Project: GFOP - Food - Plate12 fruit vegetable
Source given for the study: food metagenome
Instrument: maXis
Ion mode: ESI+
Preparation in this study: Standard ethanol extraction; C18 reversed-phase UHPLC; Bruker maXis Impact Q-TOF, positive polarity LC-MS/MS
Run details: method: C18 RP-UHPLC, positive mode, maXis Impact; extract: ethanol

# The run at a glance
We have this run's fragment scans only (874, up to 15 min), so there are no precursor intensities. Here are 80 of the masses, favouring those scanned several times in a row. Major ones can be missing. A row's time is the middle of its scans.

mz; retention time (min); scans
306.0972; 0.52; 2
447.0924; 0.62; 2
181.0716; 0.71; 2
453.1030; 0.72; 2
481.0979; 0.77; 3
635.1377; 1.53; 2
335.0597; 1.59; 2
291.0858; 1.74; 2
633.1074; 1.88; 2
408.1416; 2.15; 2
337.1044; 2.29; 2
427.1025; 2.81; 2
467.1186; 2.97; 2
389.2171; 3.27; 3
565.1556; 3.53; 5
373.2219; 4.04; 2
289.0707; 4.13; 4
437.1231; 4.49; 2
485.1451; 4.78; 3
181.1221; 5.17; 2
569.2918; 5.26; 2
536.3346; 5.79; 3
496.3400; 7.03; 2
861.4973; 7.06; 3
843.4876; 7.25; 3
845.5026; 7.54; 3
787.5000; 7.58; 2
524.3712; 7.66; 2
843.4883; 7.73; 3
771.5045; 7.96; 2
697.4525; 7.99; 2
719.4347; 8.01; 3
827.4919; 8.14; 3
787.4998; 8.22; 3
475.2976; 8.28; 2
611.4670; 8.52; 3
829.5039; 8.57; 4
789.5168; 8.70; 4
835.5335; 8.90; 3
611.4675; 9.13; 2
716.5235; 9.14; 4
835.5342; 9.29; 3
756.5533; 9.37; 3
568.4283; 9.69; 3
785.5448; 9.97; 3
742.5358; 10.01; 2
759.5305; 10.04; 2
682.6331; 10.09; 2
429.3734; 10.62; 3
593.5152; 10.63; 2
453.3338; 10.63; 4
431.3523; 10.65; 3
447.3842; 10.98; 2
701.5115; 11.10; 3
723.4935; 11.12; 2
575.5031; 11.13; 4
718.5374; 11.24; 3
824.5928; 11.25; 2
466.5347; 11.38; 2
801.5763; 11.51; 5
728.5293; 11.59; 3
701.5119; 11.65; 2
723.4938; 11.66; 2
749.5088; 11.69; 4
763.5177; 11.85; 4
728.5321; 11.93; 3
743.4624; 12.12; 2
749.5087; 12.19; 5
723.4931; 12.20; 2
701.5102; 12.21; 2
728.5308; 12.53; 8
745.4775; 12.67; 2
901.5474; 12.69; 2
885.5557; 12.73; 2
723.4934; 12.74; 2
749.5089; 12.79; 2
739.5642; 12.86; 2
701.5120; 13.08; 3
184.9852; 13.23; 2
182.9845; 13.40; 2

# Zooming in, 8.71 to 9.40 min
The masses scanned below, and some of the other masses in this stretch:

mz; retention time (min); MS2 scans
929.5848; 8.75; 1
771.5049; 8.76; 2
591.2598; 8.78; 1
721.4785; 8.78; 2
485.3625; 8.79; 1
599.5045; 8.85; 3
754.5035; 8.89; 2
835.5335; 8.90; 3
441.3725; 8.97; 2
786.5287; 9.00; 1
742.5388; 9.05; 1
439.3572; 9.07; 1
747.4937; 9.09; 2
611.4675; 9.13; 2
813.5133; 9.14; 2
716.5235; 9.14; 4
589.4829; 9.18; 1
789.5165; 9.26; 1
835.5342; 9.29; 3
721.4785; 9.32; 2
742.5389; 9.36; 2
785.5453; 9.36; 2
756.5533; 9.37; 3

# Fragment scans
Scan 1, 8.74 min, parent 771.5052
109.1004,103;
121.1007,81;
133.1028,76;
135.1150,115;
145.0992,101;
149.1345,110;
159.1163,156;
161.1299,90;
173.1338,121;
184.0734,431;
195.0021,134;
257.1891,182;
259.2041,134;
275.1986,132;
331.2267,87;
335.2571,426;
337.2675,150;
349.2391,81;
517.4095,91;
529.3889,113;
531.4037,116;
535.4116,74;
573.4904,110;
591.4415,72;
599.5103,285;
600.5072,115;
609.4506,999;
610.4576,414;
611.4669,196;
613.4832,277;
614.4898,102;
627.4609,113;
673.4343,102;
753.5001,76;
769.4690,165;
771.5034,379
Precursor loses C6H10O5 to 609.4506. Small ions: 159.1163 C12H15+, 121.1007 C9H13+, 109.1004 C8H13+.

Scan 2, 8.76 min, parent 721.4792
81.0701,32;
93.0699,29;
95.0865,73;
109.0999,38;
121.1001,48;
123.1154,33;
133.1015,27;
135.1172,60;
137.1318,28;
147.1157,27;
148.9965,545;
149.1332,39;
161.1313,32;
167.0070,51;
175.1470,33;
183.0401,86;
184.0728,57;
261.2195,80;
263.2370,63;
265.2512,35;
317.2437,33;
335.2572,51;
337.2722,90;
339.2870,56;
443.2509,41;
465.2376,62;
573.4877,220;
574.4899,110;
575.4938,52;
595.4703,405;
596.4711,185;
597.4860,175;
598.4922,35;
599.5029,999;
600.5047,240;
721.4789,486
Ion formula probably C39H71NaO8P+. Confidence 0.88. Class: Glycerophospholipids.
Annotated peaks:
- m/z 721.4789 C39H71NaO8P+ (precursor)
- m/z 597.4860 C37H66NaO4+
- m/z 573.4877 C37H65O4+
- m/z 465.2376 C23H39NaO6P+
- m/z 443.2509 C21H41NaO6P+
- m/z 335.2572 C21H35O3+
- m/z 263.2370 C18H31O+
- m/z 167.0070 C2H9NaO5P+
- m/z 148.9965 C2H7NaO4P+
- m/z 135.1172 C10H15+
- m/z 121.1001 C9H13+

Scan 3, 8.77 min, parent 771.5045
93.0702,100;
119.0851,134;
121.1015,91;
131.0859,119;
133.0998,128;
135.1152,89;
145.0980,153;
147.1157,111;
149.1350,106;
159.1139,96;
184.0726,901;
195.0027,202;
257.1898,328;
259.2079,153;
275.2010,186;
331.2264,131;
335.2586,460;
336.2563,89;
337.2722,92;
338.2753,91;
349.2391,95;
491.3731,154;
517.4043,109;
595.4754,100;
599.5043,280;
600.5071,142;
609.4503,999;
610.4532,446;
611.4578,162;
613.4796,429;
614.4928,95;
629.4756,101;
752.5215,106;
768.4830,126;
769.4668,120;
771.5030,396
Precursor loses C6H10O5 to 609.4503. Small ions: 147.1157 C11H15+, 131.0859 C10H11+, 121.1015 C9H13+, 119.0851 C9H11+, 93.0702 C7H9+.

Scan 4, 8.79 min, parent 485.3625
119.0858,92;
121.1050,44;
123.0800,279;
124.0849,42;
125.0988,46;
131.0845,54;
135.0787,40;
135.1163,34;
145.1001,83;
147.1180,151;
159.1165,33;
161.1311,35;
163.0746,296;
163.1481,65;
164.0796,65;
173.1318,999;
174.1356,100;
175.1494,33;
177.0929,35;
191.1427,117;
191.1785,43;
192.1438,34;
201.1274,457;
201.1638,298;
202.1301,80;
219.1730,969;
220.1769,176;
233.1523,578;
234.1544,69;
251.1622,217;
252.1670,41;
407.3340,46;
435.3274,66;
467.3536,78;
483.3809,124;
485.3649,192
Composition C31H49O4+; not identified further. Confidence 0.95.
Annotated peaks:
- m/z 485.3649 C31H49O4+ (precursor)
- m/z 233.1523 C15H21O2+
- m/z 219.1730 C15H23O+
- m/z 201.1638 C15H21+
- m/z 201.1274 C14H17O+
- m/z 191.1785 C14H23+
- m/z 191.1427 C13H19O+
- m/z 173.1318 C13H17+
- m/z 163.1481 C12H19+
- m/z 163.0746 C10H11O2+
- m/z 145.1001 C11H13+
- m/z 131.0845 C10H11+
- m/z 123.0800 C8H11O+
- m/z 119.0858 C9H11+

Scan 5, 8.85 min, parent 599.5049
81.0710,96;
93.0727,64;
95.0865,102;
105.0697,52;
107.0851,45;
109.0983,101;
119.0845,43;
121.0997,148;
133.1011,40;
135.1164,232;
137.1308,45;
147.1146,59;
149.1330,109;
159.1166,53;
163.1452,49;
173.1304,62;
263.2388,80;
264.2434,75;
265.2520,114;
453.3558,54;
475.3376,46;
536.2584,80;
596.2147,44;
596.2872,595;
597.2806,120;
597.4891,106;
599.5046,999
Small ions: 159.1166 C12H15+, 135.1164 C10H15+, 133.1011 C10H13+, 119.0845 C9H11+, 107.0851 C8H11+, 105.0697 C8H9+.

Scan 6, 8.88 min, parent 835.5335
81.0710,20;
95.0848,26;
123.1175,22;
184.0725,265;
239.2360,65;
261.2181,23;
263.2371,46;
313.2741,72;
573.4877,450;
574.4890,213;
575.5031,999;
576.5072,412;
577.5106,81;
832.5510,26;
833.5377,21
Tentatively the lipid PI 34:2 (C43H79O13P, [M+H]+). Confidence 0.61.
Annotated peaks:
- m/z 575.5031 C37H67O4+
- m/z 573.4877 C37H65O4+
- m/z 313.2741 C19H37O3+
- m/z 263.2371 C18H31O+
- m/z 239.2360 C16H31O+

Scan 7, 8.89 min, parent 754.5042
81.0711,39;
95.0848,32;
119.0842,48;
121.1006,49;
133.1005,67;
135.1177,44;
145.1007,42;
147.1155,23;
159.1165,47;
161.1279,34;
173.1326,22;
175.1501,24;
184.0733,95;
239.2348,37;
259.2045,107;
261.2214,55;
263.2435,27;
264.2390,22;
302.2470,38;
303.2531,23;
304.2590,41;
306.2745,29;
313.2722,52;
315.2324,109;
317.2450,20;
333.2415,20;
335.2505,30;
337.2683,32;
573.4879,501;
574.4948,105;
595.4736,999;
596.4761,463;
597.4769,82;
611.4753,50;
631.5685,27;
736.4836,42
Composition C41H73NO9P+; not identified further. Confidence 0.92. Class: Glycerophospholipids.
Annotated peaks:
- m/z 573.4879 C37H65O4+
- m/z 315.2324 C21H31O2+
- m/z 313.2722 C19H37O3+
- m/z 261.2214 C18H29O+
- m/z 259.2045 C18H27O+
- m/z 184.0733 C5H15NO4P+
- m/z 159.1165 C12H15+
- m/z 145.1007 C11H13+
- m/z 133.1005 C10H13+
- m/z 121.1006 C9H13+

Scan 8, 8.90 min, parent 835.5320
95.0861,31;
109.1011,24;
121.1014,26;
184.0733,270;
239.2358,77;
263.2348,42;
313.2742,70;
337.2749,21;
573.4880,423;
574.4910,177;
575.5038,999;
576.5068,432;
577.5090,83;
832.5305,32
Tentatively the lipid PI 34:2 (C43H79O13P, [M+H]+). Confidence 0.61.
Annotated peaks:
- m/z 575.5038 C37H67O4+
- m/z 573.4880 C37H65O4+
- m/z 313.2742 C19H37O3+
- m/z 239.2358 C16H31O+

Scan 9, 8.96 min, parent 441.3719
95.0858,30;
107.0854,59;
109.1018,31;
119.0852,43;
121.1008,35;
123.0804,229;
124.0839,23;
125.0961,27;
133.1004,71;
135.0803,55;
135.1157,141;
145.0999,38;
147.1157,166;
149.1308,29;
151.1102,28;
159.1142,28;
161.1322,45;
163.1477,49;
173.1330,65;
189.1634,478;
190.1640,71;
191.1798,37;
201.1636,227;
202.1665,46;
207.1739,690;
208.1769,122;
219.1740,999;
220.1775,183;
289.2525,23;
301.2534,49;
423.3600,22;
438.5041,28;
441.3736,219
Composition C30H49O2+; not identified further. Confidence 1.00.
Annotated peaks:
- m/z 441.3736 C30H49O2+ (precursor)
- m/z 301.2534 C21H33O+
- m/z 219.1740 C15H23O+
- m/z 207.1739 C14H23O+
- m/z 201.1636 C15H21+
- m/z 189.1634 C14H21+
- m/z 173.1330 C13H17+
- m/z 163.1477 C12H19+
- m/z 161.1322 C12H17+
- m/z 147.1157 C11H15+
- m/z 135.1157 C10H15+
- m/z 135.0803 C9H11O+
- m/z 133.1004 C10H13+
- m/z 123.0804 C8H11O+
- m/z 119.0852 C9H11+
- m/z 107.0854 C8H11+

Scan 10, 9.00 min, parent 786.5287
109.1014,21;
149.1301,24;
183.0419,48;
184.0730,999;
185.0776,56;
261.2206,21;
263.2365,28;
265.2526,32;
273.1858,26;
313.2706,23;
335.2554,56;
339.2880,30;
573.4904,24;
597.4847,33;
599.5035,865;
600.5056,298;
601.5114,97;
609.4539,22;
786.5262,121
Ion C42H77NO10P+, likely [M+H]+ of C42H76NO10P; structure open. Confidence 0.90. Class: Glycerophospholipids.
Annotated peaks:
- m/z 786.5262 C42H77NO10P+ (precursor)
- m/z 599.5035 C39H67O4+
- m/z 184.0730 C5H15NO4P+
- m/z 183.0419 C5H12O5P+

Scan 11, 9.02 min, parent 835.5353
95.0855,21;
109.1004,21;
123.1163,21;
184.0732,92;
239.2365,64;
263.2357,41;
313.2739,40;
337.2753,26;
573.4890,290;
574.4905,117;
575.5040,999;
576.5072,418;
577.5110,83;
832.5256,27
Tentatively the lipid PI 34:2 (C43H79O13P, [M+H]+). Confidence 0.62.
Annotated peaks:
- m/z 575.5040 C37H67O4+
- m/z 573.4890 C37H65O4+
- m/z 263.2357 C18H31O+
- m/z 239.2365 C16H31O+

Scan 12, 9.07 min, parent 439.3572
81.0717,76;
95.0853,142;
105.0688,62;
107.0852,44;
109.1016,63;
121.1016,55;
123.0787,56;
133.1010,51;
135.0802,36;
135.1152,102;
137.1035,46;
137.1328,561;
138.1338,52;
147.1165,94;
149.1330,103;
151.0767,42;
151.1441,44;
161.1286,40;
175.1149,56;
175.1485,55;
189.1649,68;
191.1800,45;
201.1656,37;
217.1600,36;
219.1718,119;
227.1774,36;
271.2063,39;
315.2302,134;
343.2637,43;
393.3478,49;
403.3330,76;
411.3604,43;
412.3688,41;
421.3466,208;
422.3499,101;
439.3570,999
Composition C30H47O2+; not identified further. Confidence 0.99.
Annotated peaks:
- m/z 439.3570 C30H47O2+ (precursor)
- m/z 421.3466 C30H45O+ (H2O lost)
- m/z 411.3604 C29H47O+ (CO lost)
- m/z 403.3330 C30H43+ (2 H2O lost)
- m/z 343.2637 C23H35O2+ (C7H12 lost)
- m/z 315.2302 C21H31O2+
- m/z 271.2063 C19H27O+
- m/z 191.1800 C14H23+
- m/z 175.1485 C13H19+
- m/z 149.1330 C11H17+
- m/z 147.1165 C11H15+
- m/z 137.1328 C10H17+
- m/z 135.0802 C9H11O+
- m/z 133.1010 C10H13+
- m/z 121.1016 C9H13+
- m/z 109.1016 C8H13+
- m/z 107.0852 C8H11+
- m/z 105.0688 C8H9+
- m/z 95.0853 C7H11+

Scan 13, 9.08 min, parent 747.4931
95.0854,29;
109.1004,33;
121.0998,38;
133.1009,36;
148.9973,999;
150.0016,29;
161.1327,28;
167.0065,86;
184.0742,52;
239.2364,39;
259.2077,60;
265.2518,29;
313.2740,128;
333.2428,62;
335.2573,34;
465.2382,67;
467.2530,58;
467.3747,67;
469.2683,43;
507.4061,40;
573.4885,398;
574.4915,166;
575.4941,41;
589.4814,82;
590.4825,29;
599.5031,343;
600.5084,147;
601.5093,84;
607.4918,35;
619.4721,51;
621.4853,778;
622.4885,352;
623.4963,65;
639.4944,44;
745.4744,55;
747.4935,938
CCCCCC=CCC=CCCCCCCCC(=O)OCC(COP(=O)(O)OCC)OC(=O)CCCCCCCC=CCC=CCCCCC or a close isomer (C41H73O8P, [M+Na]+). Confidence 0.90. Class: Glycerophospholipids.
Possible structures for C41H73O8P [M+Na]+ (probability):
- 26% CCCCCC=CCC=CCCCCCCCC(=O)OCC(COP(=O)(O)OCC)OC(=O)CCCCCCCC=CCC=CCCCCC
- 12% CCCCCC=CCC=CCC=CCC=CCCCC(=O)OC(COC(=O)CCCCCCCCCCCCCCC)COP(=O)(O)OCC
- 6% CCC=CCC=CCC=CCC=CCCC(=O)OC(COC(=O)CCCCCCCCCCCCCCCCCCC)COP(=O)(O)OCC
- 56% not listed
Annotated peaks:
- m/z 747.4935 C41H73NaO8P+ (precursor)
- m/z 599.5031 C39H67O4+
- m/z 573.4885 C37H65O4+
- m/z 333.2428 C21H33O3+
- m/z 313.2740 C19H37O3+
- m/z 148.9973 C2H7NaO4P+

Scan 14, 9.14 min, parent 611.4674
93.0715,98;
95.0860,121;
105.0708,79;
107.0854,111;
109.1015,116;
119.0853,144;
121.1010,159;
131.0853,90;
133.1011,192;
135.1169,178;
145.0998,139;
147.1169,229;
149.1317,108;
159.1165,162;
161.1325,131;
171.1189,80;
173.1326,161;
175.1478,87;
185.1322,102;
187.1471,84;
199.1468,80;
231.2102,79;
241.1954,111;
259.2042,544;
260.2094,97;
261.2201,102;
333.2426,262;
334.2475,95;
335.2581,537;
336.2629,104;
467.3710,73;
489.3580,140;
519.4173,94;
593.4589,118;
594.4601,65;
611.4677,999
Composition C39H63O5+; not identified further. Confidence 0.99.
Annotated peaks:
- m/z 611.4677 C39H63O5+ (precursor)
- m/z 594.4601 C39H62O4+•
- m/z 519.4173 C36H55O2+ (C3H8O3 lost)
- m/z 489.3580 C30H49O5+
- m/z 467.3710 C28H51O5+
- m/z 335.2581 C21H35O3+
- m/z 333.2426 C21H33O3+
- m/z 261.2201 C18H29O+
- m/z 259.2042 C18H27O+
- m/z 241.1954 C18H25+
- m/z 231.2102 C17H27+
- m/z 199.1468 C15H19+
- m/z 187.1471 C14H19+
- m/z 185.1322 C14H17+
- m/z 175.1478 C13H19+
- m/z 173.1326 C13H17+
- m/z 161.1325 C12H17+
- m/z 159.1165 C12H15+
- m/z 149.1317 C11H17+
- m/z 147.1169 C11H15+
- m/z 135.1169 C10H15+
- m/z 133.1011 C10H13+
- m/z 131.0853 C10H11+
- m/z 121.1010 C9H13+
- m/z 119.0853 C9H11+
- m/z 109.1015 C8H13+
- m/z 107.0854 C8H11+
- m/z 95.0860 C7H11+

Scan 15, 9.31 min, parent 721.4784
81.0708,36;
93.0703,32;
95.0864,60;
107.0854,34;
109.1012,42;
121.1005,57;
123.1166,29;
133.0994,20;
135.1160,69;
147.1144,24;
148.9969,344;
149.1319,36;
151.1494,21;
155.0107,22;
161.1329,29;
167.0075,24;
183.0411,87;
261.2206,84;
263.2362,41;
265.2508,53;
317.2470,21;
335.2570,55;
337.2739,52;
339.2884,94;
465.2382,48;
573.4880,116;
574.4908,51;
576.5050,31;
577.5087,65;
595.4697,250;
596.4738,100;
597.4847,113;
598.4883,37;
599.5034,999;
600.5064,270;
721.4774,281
Ion formula probably C39H71NaO8P+.

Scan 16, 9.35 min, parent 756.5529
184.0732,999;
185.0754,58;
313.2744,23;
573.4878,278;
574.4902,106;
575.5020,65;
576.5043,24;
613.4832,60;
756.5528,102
Fragments are those of a phosphatidylcholine. Mass fits PC 34:3, C42H78NO8P, as [M+H]+.
Annotated peaks:
- m/z 756.5528 C42H79NO8P+ (precursor)
- m/z 613.4832 C39H65O5+
- m/z 575.5020 C37H67O4+
- m/z 573.4878 C37H65O4+
- m/z 184.0732 C5H15NO4P+

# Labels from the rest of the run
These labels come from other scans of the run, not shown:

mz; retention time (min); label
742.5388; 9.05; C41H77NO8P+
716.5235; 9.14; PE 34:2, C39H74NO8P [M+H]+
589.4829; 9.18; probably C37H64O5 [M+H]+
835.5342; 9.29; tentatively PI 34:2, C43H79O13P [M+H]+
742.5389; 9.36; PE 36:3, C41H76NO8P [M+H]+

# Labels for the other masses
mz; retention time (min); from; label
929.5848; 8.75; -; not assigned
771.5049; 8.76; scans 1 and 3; not assigned
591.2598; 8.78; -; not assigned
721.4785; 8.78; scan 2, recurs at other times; tentatively C39H71NaO8P+ (perhaps background, or a peak's tail)
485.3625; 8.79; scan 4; C31H49O4+
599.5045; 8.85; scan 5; not assigned
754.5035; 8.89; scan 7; C41H73NO9P+
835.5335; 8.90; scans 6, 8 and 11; tentatively PI 34:2, C43H79O13P [M+H]+
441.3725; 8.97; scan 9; C30H49O2+
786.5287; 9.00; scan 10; probably C42H76NO10P [M+H]+
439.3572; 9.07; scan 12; C30H47O2+
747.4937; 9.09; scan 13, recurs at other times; CCCCCC=CCC=CCCCCCCCC(=O)OCC(COP(=O)(O)OCC)OC(=O)CCCCCCCC=CCC=CCCCCC or an isomer, C41H73O8P [M+Na]+ (perhaps background, or a peak's tail)
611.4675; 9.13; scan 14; C39H63O5+
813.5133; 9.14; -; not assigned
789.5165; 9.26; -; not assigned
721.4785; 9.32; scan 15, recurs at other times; tentatively C39H71NaO8P+ (perhaps background, or a peak's tail)
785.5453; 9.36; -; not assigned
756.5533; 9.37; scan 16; PC 34:3, C42H78NO8P [M+H]+